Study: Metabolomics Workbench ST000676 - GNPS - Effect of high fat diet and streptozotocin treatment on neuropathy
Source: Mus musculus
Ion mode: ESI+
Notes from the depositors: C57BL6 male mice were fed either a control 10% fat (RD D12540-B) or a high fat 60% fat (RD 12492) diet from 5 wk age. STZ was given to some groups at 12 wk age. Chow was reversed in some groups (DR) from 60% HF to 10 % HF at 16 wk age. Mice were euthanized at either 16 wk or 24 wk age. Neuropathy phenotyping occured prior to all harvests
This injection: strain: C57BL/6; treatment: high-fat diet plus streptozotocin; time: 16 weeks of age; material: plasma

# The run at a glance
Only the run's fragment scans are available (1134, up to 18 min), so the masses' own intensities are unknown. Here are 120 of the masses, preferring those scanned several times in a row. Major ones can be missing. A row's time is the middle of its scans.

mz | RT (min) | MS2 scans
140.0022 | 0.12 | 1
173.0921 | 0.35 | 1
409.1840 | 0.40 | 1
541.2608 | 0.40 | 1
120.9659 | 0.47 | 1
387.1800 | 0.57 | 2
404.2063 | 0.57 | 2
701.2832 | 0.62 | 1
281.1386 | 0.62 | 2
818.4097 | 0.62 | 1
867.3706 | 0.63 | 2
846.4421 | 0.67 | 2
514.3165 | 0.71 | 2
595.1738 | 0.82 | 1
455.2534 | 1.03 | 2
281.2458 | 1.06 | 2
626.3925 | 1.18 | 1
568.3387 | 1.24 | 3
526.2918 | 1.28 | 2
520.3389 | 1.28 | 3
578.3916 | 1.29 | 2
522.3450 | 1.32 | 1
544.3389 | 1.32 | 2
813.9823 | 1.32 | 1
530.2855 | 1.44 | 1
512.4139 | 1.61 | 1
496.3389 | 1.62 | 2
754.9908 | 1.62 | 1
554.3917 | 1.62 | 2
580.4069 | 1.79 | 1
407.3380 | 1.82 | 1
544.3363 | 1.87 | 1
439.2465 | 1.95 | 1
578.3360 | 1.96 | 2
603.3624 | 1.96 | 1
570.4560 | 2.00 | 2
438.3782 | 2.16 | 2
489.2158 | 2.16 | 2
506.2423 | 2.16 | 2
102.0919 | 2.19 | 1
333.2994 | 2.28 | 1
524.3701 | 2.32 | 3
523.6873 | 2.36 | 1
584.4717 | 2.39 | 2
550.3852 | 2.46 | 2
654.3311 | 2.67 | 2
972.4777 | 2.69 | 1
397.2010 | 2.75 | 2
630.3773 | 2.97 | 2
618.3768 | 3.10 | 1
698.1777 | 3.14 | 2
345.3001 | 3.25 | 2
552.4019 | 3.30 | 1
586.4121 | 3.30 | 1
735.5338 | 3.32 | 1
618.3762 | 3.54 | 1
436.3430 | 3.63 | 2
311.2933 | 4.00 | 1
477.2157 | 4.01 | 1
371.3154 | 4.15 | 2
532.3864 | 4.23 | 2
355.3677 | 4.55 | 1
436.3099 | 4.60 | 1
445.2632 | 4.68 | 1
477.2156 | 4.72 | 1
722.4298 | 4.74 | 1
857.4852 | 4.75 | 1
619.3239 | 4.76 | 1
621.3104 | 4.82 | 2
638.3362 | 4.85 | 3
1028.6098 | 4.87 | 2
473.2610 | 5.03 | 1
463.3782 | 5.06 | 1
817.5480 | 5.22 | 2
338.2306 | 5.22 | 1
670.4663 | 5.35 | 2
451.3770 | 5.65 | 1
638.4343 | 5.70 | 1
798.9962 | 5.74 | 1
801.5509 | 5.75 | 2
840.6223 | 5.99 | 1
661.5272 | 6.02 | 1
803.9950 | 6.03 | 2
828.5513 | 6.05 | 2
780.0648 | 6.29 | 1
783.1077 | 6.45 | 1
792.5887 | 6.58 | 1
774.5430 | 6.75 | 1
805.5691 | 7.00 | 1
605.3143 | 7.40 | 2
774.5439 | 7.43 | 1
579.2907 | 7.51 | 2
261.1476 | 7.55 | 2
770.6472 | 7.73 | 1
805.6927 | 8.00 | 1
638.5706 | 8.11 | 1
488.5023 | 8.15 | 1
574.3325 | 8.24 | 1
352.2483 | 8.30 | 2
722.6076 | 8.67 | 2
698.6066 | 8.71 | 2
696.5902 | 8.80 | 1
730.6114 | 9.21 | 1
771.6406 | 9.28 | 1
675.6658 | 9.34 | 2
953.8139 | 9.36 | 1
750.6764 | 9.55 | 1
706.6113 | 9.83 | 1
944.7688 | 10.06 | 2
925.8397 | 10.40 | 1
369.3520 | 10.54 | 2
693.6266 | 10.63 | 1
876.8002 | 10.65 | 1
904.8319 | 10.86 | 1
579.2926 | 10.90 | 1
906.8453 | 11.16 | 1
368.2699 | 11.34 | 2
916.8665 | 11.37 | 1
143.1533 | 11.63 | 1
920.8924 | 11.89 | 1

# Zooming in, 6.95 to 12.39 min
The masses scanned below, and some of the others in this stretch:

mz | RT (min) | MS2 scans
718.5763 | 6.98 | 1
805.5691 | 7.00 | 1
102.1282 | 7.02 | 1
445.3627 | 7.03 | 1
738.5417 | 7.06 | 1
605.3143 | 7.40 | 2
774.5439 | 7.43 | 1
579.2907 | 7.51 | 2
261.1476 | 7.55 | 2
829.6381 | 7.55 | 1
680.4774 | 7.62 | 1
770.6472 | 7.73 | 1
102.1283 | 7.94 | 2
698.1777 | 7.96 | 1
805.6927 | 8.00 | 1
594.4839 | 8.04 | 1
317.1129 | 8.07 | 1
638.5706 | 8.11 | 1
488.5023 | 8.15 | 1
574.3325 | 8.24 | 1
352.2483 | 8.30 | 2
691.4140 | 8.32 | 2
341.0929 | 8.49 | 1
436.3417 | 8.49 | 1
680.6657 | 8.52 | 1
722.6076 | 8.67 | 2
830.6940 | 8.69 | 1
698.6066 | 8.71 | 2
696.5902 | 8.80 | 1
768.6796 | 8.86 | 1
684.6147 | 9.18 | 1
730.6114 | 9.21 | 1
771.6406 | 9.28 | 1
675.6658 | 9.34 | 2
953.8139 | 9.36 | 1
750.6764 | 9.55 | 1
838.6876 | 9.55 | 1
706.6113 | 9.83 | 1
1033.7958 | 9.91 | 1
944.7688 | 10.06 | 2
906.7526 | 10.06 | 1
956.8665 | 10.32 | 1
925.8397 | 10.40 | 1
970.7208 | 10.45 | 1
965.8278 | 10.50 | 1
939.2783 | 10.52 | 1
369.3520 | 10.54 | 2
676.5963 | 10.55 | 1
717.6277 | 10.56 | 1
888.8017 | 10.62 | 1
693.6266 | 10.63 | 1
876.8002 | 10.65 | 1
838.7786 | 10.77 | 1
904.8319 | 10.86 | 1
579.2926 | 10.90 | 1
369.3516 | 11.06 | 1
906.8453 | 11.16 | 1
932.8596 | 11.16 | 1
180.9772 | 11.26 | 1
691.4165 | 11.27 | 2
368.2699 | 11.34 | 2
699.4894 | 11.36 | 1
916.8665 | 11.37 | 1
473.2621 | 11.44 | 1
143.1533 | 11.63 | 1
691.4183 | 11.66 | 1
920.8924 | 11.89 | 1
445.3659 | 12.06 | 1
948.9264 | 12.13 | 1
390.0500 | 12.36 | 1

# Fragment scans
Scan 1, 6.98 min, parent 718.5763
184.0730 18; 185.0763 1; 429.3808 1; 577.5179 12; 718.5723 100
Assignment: Likely formula C40H80NO7P ([M+H]+, ion C40H81NO7P+). Confidence 0.96.
Assigned peaks: 718.5723 C40H81NO7P+ (precursor); 577.5179 C37H69O4+; 184.0730 C5H15NO4P+

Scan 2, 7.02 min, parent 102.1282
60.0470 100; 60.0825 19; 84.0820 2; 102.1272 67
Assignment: Tentative composition C6H16N+.

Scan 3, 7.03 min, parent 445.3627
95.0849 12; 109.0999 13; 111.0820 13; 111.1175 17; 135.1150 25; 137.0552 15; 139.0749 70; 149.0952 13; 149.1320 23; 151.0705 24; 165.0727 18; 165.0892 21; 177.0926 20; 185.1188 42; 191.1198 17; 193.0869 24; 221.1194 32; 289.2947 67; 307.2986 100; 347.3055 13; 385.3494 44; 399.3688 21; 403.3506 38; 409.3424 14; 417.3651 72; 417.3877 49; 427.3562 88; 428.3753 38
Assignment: Precursor loses 2 H2O to 409.3424, C2H2O to 403.3506. Fragments with one fitting formula: 149.1320 C11H17+, 111.1175 C8H15+, 95.0849 C7H11+.

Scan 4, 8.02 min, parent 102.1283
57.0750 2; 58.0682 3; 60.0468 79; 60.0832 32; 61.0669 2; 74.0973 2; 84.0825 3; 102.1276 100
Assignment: Tentative composition C6H16N+.

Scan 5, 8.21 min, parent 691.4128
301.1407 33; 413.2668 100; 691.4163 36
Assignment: Likely formula C40H60O8 ([M+Na]+, ion C40H60NaO8+). Confidence 0.73.
Chance of each structure for C40H60O8 [M+Na]+: CCC(C)C(=O)c1c(O)c(CC=C(C)C)c(O)c(C(CCCCC(C)C)c2c(O)c(CC=C(C)C)c(O)c(C(O)C(C)CC)c2O)c1O (in silico) 0.17; not listed 0.83
Assigned peaks: 691.4163 C40H60NaO8+ (precursor); 301.1407 C16H22NaO4+

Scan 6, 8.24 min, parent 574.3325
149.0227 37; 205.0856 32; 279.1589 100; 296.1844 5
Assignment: Tentative formulas, best first: C30H49NNaO8+ 0.19.

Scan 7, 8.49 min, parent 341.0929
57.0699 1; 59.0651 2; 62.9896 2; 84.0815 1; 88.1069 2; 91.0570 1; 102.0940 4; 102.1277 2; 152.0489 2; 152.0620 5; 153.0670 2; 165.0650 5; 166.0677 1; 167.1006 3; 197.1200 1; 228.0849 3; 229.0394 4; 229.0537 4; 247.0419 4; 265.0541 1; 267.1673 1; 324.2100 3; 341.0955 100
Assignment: Fragments with one fitting formula: 102.1277 C6H16N+, 84.0815 C5H10N+, 57.0699 C4H9+. Possible markers: 84.0815 (lysine or pipecolate immonium).

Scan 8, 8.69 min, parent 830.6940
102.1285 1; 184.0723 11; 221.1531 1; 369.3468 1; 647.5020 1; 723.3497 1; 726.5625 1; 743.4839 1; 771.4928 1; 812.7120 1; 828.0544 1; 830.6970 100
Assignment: Lipid: PC O-40:1 (C48H96NO7P, [M+H]+). Only the total of carbons and double bonds is known.
Assigned peaks: 830.6970 C48H97NO7P+ (precursor); 647.5020 C36H72O7P+; 221.1531 C14H21O2+; 184.0723 C5H15NO4P+; 102.1285 C6H16N+

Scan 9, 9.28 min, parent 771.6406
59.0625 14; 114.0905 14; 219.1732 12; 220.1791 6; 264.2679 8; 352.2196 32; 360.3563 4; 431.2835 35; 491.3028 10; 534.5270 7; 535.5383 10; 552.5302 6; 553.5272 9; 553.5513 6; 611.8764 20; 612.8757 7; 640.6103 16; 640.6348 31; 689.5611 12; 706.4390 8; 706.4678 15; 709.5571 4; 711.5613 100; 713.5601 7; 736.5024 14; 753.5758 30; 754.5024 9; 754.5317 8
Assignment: Composition C51H83N2O3+; not identified further. Another ion of the same compound would help confirm this. Confidence 0.94.
Assigned peaks: 713.5601 C47H73N2O3+ loss of C4H10; 711.5613 C48H73NO3+•; 553.5513 C36H73O3+; 553.5272 C34H69N2O3+; 534.5270 C35H68NO2+; 431.2835 C29H37NO2+•; 352.2196 C27H28+•; 264.2679 C18H34N+; 219.1732 C15H23O+; 114.0905 C6H12NO+

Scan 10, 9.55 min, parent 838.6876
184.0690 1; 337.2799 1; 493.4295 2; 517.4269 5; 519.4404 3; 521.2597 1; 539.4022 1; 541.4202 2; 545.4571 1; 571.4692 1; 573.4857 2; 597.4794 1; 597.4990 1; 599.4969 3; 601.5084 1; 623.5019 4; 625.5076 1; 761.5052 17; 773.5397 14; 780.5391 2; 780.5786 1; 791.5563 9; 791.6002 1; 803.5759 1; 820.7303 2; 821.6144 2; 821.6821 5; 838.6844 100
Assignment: Level 3: TG 50:7 | C53H88O6 | [M+NH4]+.
Assigned peaks: 838.6844 C53H92NO6+ (precursor); 623.5019 C41H67O4+; 573.4857 C37H65O4+; 571.4692 C37H63O4+; 545.4571 C35H61O4+; 519.4404 C33H59O4+; 517.4269 C33H57O4+; 493.4295 C34H55NO+•

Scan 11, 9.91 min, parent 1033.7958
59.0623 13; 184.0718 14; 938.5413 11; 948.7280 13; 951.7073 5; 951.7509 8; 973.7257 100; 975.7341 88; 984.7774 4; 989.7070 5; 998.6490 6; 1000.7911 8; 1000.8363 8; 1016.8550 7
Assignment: Composition C67H105N2O6+; not identified further. Another ion of the same compound would help confirm this. Confidence 0.97.
Assigned peaks: 975.7341 C64H97NO6+•; 973.7257 C65H97O6+ loss of C2H8N2; 951.7509 C62H99N2O5+ loss of C5H6O; 948.7280 C66H94NO3+

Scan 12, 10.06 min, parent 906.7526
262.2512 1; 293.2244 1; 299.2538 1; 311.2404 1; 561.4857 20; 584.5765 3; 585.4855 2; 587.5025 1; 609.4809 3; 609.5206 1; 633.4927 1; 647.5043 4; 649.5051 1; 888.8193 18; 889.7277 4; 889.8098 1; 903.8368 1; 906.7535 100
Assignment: Likely formula C58H96O6 ([M+NH4]+, ion C58H100NO6+). Confidence 0.99.
Assigned peaks: 906.7535 C58H100NO6+ (precursor); 889.7277 C58H97O6+ loss of NH3; 647.5043 C43H67O4+; 585.4855 C38H65O4+; 584.5765 C40H74NO+; 561.4857 C36H65O4+; 262.2512 C18H32N+

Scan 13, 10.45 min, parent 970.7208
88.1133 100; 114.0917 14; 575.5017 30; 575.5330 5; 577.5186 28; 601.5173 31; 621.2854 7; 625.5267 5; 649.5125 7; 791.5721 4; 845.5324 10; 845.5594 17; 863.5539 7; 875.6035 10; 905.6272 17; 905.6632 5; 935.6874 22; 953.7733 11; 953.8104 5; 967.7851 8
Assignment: Precursor loses H2O + NH3 to 935.6874. Fragments with one fitting formula: 114.0917 C6H12NO+.

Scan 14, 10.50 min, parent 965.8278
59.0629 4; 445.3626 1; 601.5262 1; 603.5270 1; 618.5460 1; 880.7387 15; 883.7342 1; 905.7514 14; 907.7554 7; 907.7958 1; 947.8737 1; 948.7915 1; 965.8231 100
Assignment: Composition C61H109N2O6+; not identified further. Another ion of the same compound would help confirm this. Confidence 0.97.
Assigned peaks: 965.8231 C61H109N2O6+ (precursor); 907.7554 C57H99N2O6+ loss of C4H10; 905.7514 C58H99NO6+•; 880.7387 C56H98NO6+ loss of C5H11N; 445.3626 C24H49N2O5+

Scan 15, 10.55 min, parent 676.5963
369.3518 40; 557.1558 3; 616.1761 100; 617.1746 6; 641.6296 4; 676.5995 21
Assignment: Composition C46H78NO2+; not identified further. Some main peaks are unassigned, so the spectrum may be mixed.

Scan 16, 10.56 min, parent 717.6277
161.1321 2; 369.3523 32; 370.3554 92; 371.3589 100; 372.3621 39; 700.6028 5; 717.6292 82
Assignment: Tentative composition C48H81N2O2+. Another ion of the same compound would help confirm this. Confidence 0.89.
Assigned peaks: 717.6292 C48H81N2O2+ (precursor); 700.6028 C48H78NO2+ loss of NH3; 369.3523 C27H45+

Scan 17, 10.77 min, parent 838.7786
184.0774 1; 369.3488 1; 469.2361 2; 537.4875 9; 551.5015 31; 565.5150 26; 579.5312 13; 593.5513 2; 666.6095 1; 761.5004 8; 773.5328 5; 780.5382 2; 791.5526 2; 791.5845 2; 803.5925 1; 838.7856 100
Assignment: Likely formula C52H100O6 ([M+NH4]+, ion C52H104NO6+). Confidence 0.98.
Assigned peaks: 838.7856 C52H104NO6+ (precursor); 593.5513 C38H73O4+; 579.5312 C37H71O4+; 565.5150 C36H69O4+; 551.5015 C35H67O4+; 537.4875 C34H65O4+

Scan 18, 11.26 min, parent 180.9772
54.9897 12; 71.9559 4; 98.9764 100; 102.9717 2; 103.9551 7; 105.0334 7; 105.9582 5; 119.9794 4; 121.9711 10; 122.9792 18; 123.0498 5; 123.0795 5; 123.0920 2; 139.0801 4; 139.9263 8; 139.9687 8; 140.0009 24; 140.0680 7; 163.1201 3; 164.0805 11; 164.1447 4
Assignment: Likely inorganic or metal-containing ion. Confidence 0.80.

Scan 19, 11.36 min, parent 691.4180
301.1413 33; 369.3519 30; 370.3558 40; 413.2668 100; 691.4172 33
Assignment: Tentative composition C40H60NaO8+. Confidence 0.68.
Assigned peaks: 691.4172 C40H60NaO8+ (precursor); 369.3519 C27H45+

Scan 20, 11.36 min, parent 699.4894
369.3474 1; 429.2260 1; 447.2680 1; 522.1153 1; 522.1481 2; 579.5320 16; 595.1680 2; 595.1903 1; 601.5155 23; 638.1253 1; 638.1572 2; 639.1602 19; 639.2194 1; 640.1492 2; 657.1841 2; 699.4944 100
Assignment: Likely formula C37H73O8P ([M+Na]+, ion C37H73NaO8P+). Confidence 0.80.
Assigned peaks: 699.4944 C37H73NaO8P+ (precursor); 601.5155 C37H70NaO4+ loss of H3PO4; 579.5320 C35H72NaO4+

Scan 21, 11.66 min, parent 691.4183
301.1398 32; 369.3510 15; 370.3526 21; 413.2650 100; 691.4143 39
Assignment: Tentative composition C40H60NaO8+. Confidence 0.68.
Assigned peaks: 691.4143 C40H60NaO8+ (precursor); 413.2650 C24H38NaO4+; 301.1398 C16H22NaO4+

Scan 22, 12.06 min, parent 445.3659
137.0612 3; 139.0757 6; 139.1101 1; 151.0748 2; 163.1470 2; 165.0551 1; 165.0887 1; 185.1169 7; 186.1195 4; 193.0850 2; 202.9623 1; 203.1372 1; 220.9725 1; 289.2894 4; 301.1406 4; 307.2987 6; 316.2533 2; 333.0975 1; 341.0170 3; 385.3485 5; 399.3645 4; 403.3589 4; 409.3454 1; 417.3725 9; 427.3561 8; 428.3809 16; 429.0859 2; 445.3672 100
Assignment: Precursor loses H2O to 427.3561, CO to 417.3725.

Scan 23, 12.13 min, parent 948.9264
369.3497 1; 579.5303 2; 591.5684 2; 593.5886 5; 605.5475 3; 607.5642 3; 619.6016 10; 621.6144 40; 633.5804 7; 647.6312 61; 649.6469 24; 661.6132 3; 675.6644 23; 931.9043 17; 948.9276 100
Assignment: Tentative composition C61H122NO5+.
Assigned peaks: 948.9276 C61H122NO5+ (precursor); 931.9043 C61H119O5+ loss of NH3; 675.6644 C45H87O3+; 649.6469 C43H85O3+; 647.6312 C43H83O3+; 621.6144 C41H81O3+; 619.6016 C41H79O3+; 607.5642 C39H75O4+; 593.5886 C39H77O3+

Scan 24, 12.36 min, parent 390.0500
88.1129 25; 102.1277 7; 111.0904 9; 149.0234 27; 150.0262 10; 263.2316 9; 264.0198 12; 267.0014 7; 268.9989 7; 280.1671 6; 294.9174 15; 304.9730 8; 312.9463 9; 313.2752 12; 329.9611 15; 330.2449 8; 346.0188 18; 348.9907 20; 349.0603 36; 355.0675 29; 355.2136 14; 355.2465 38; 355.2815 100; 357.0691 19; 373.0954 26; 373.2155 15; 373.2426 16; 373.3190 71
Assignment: Fragments with one fitting formula: 102.1277 C6H16N+, 88.1129 C5H14N+.

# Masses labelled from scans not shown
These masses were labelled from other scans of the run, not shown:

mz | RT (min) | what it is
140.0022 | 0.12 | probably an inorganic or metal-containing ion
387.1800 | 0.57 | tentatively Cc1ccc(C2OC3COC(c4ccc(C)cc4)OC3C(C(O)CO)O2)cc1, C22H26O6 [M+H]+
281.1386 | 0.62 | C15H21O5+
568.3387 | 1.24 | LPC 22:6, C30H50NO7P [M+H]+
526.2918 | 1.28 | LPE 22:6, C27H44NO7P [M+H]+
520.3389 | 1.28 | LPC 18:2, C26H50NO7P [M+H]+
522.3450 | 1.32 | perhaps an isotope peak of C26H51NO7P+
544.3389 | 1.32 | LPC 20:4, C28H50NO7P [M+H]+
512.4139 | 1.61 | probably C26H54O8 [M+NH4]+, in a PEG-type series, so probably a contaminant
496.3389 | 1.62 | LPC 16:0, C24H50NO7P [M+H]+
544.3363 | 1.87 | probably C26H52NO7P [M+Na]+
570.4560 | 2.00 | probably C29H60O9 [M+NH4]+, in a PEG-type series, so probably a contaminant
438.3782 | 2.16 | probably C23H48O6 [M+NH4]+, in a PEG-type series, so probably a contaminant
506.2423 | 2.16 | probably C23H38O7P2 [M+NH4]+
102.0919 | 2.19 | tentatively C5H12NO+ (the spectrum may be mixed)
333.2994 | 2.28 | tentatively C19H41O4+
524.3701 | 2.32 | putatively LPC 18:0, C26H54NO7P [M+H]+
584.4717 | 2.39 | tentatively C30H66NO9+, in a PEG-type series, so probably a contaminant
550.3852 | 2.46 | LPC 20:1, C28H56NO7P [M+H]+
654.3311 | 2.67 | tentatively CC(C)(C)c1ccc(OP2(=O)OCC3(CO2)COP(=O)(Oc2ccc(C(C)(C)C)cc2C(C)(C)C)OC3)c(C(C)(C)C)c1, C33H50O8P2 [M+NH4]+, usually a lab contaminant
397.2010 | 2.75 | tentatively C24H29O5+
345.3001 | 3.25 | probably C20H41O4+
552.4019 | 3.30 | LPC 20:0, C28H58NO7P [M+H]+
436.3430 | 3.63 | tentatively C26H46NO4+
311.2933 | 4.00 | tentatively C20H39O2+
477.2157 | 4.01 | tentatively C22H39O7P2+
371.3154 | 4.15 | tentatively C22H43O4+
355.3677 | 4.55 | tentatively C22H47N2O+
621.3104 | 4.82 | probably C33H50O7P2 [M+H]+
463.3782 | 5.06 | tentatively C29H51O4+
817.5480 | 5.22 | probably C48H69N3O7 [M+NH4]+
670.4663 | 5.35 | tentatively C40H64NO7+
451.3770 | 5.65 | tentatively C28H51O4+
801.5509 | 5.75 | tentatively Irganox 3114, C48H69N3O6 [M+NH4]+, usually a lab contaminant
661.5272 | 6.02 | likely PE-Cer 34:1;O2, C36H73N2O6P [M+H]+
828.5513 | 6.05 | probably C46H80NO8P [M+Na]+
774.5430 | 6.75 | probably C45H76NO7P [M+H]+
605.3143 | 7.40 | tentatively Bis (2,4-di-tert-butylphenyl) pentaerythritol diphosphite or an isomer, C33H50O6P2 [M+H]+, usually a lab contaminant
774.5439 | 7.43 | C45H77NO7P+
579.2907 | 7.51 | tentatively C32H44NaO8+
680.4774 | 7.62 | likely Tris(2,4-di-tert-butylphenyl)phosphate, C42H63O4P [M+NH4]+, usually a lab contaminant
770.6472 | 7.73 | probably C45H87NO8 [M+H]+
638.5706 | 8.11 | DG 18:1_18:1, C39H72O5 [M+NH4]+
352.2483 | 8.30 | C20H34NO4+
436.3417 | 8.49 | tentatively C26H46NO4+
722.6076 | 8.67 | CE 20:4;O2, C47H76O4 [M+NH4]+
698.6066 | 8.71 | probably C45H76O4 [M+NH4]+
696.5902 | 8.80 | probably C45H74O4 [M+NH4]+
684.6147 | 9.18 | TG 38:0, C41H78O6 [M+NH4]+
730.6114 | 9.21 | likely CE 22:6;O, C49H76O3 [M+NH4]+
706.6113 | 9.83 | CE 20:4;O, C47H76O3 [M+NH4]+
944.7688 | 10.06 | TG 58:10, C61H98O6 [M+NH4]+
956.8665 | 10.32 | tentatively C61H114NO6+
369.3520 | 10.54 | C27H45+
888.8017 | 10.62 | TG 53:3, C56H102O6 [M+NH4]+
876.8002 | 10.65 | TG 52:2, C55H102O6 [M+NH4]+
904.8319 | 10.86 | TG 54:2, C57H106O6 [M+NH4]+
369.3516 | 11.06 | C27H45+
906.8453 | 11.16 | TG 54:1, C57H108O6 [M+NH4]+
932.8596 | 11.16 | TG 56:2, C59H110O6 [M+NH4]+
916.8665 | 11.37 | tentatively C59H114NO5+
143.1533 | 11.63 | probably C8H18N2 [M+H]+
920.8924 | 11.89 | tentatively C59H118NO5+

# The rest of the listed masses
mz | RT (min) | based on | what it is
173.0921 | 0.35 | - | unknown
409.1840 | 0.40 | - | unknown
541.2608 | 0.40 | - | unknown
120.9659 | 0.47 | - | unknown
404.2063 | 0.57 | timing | probably [M+NH4]+ of the molecule that gives 387.1800 (C22H26O6)
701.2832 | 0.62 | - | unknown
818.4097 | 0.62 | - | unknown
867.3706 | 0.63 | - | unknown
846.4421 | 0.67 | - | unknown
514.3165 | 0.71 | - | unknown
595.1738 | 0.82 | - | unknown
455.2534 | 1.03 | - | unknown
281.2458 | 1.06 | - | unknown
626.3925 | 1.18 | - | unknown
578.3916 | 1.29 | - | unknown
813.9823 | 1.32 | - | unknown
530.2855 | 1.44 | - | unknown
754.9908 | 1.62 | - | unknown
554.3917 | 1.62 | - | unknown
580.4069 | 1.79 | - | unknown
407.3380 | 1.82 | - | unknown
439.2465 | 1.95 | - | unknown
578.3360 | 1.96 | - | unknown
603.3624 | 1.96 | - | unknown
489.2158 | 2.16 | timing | probably [M+H]+ of the molecule that gives 506.2423 (C23H38O7P2)
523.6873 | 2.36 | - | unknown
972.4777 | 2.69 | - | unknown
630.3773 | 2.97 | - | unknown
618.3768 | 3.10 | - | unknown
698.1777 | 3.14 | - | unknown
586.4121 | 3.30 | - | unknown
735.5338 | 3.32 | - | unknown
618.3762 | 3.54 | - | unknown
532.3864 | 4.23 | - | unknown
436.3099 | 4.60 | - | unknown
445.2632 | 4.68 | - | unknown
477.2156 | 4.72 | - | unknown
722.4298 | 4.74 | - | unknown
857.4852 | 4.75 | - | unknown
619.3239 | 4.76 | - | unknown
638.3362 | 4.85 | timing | probably [M+NH4]+ of the molecule that gives 621.3104 (C33H50O7P2)
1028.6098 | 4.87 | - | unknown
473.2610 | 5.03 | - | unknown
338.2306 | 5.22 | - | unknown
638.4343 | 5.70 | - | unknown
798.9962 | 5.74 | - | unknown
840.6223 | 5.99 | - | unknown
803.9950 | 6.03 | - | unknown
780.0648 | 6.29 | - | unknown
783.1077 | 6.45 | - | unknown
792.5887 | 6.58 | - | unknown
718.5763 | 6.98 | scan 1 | probably C40H80NO7P [M+H]+
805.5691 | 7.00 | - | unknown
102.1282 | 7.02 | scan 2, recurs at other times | tentatively C6H16N+ (perhaps background, or a peak's tail)
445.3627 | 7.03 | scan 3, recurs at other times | unknown (perhaps background, or a peak's tail)
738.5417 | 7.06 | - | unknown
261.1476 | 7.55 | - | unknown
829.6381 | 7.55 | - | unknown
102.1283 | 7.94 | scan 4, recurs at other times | tentatively C6H16N+ (perhaps background, or a peak's tail)
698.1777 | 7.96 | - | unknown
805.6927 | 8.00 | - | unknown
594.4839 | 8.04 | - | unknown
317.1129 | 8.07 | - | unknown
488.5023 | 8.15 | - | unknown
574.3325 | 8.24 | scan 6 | unknown
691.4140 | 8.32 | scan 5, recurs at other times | probably C40H60O8 [M+Na]+ (perhaps background, or a peak's tail)
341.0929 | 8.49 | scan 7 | unknown
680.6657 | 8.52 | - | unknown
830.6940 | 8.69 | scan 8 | PC O-40:1, C48H96NO7P [M+H]+
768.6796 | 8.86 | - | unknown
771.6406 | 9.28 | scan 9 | probably C51H83N2O3+
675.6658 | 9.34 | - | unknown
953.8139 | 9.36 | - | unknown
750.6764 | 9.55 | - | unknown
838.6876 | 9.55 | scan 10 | TG 50:7, C53H88O6 [M+NH4]+
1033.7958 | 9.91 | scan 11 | probably C67H105N2O6+
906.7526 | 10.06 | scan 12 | probably C58H96O6 [M+NH4]+
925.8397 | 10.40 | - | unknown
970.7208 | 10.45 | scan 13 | unknown
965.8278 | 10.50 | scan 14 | probably C61H109N2O6+
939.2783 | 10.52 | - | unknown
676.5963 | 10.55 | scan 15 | probably C46H78NO2+ (the spectrum may be mixed)
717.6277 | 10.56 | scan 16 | tentatively C48H81N2O2+
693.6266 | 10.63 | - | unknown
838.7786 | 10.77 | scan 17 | probably C52H100O6 [M+NH4]+
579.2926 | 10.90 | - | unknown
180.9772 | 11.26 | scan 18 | probably an inorganic or metal-containing ion
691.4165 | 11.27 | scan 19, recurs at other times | tentatively C40H60NaO8+ (perhaps background, or a peak's tail)
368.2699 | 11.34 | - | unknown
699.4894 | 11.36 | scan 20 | probably C37H73O8P [M+Na]+
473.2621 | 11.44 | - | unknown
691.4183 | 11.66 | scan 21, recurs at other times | tentatively C40H60NaO8+ (perhaps background, or a peak's tail)
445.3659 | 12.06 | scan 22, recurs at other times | unknown (perhaps background, or a peak's tail)
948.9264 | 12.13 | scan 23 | tentatively C61H122NO5+
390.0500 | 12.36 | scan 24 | unknown

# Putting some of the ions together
- At 0.57 min, 2 masses probably come from one molecule, tentatively Cc1ccc(C2OC3COC(c4ccc(C)cc4)OC3C(C(O)CO)O2)cc1 (C22H26O6): 387.1800 [M+H]+ and 404.2063 [M+NH4]+.
- At 2.16 min, 2 masses probably come from one molecule, C23H38O7P2: 506.2423 [M+NH4]+ and 489.2158 [M+H]+.
- At 4.82 min, 2 masses probably come from one molecule, C33H50O7P2: 621.3104 [M+H]+ and 638.3362 [M+NH4]+.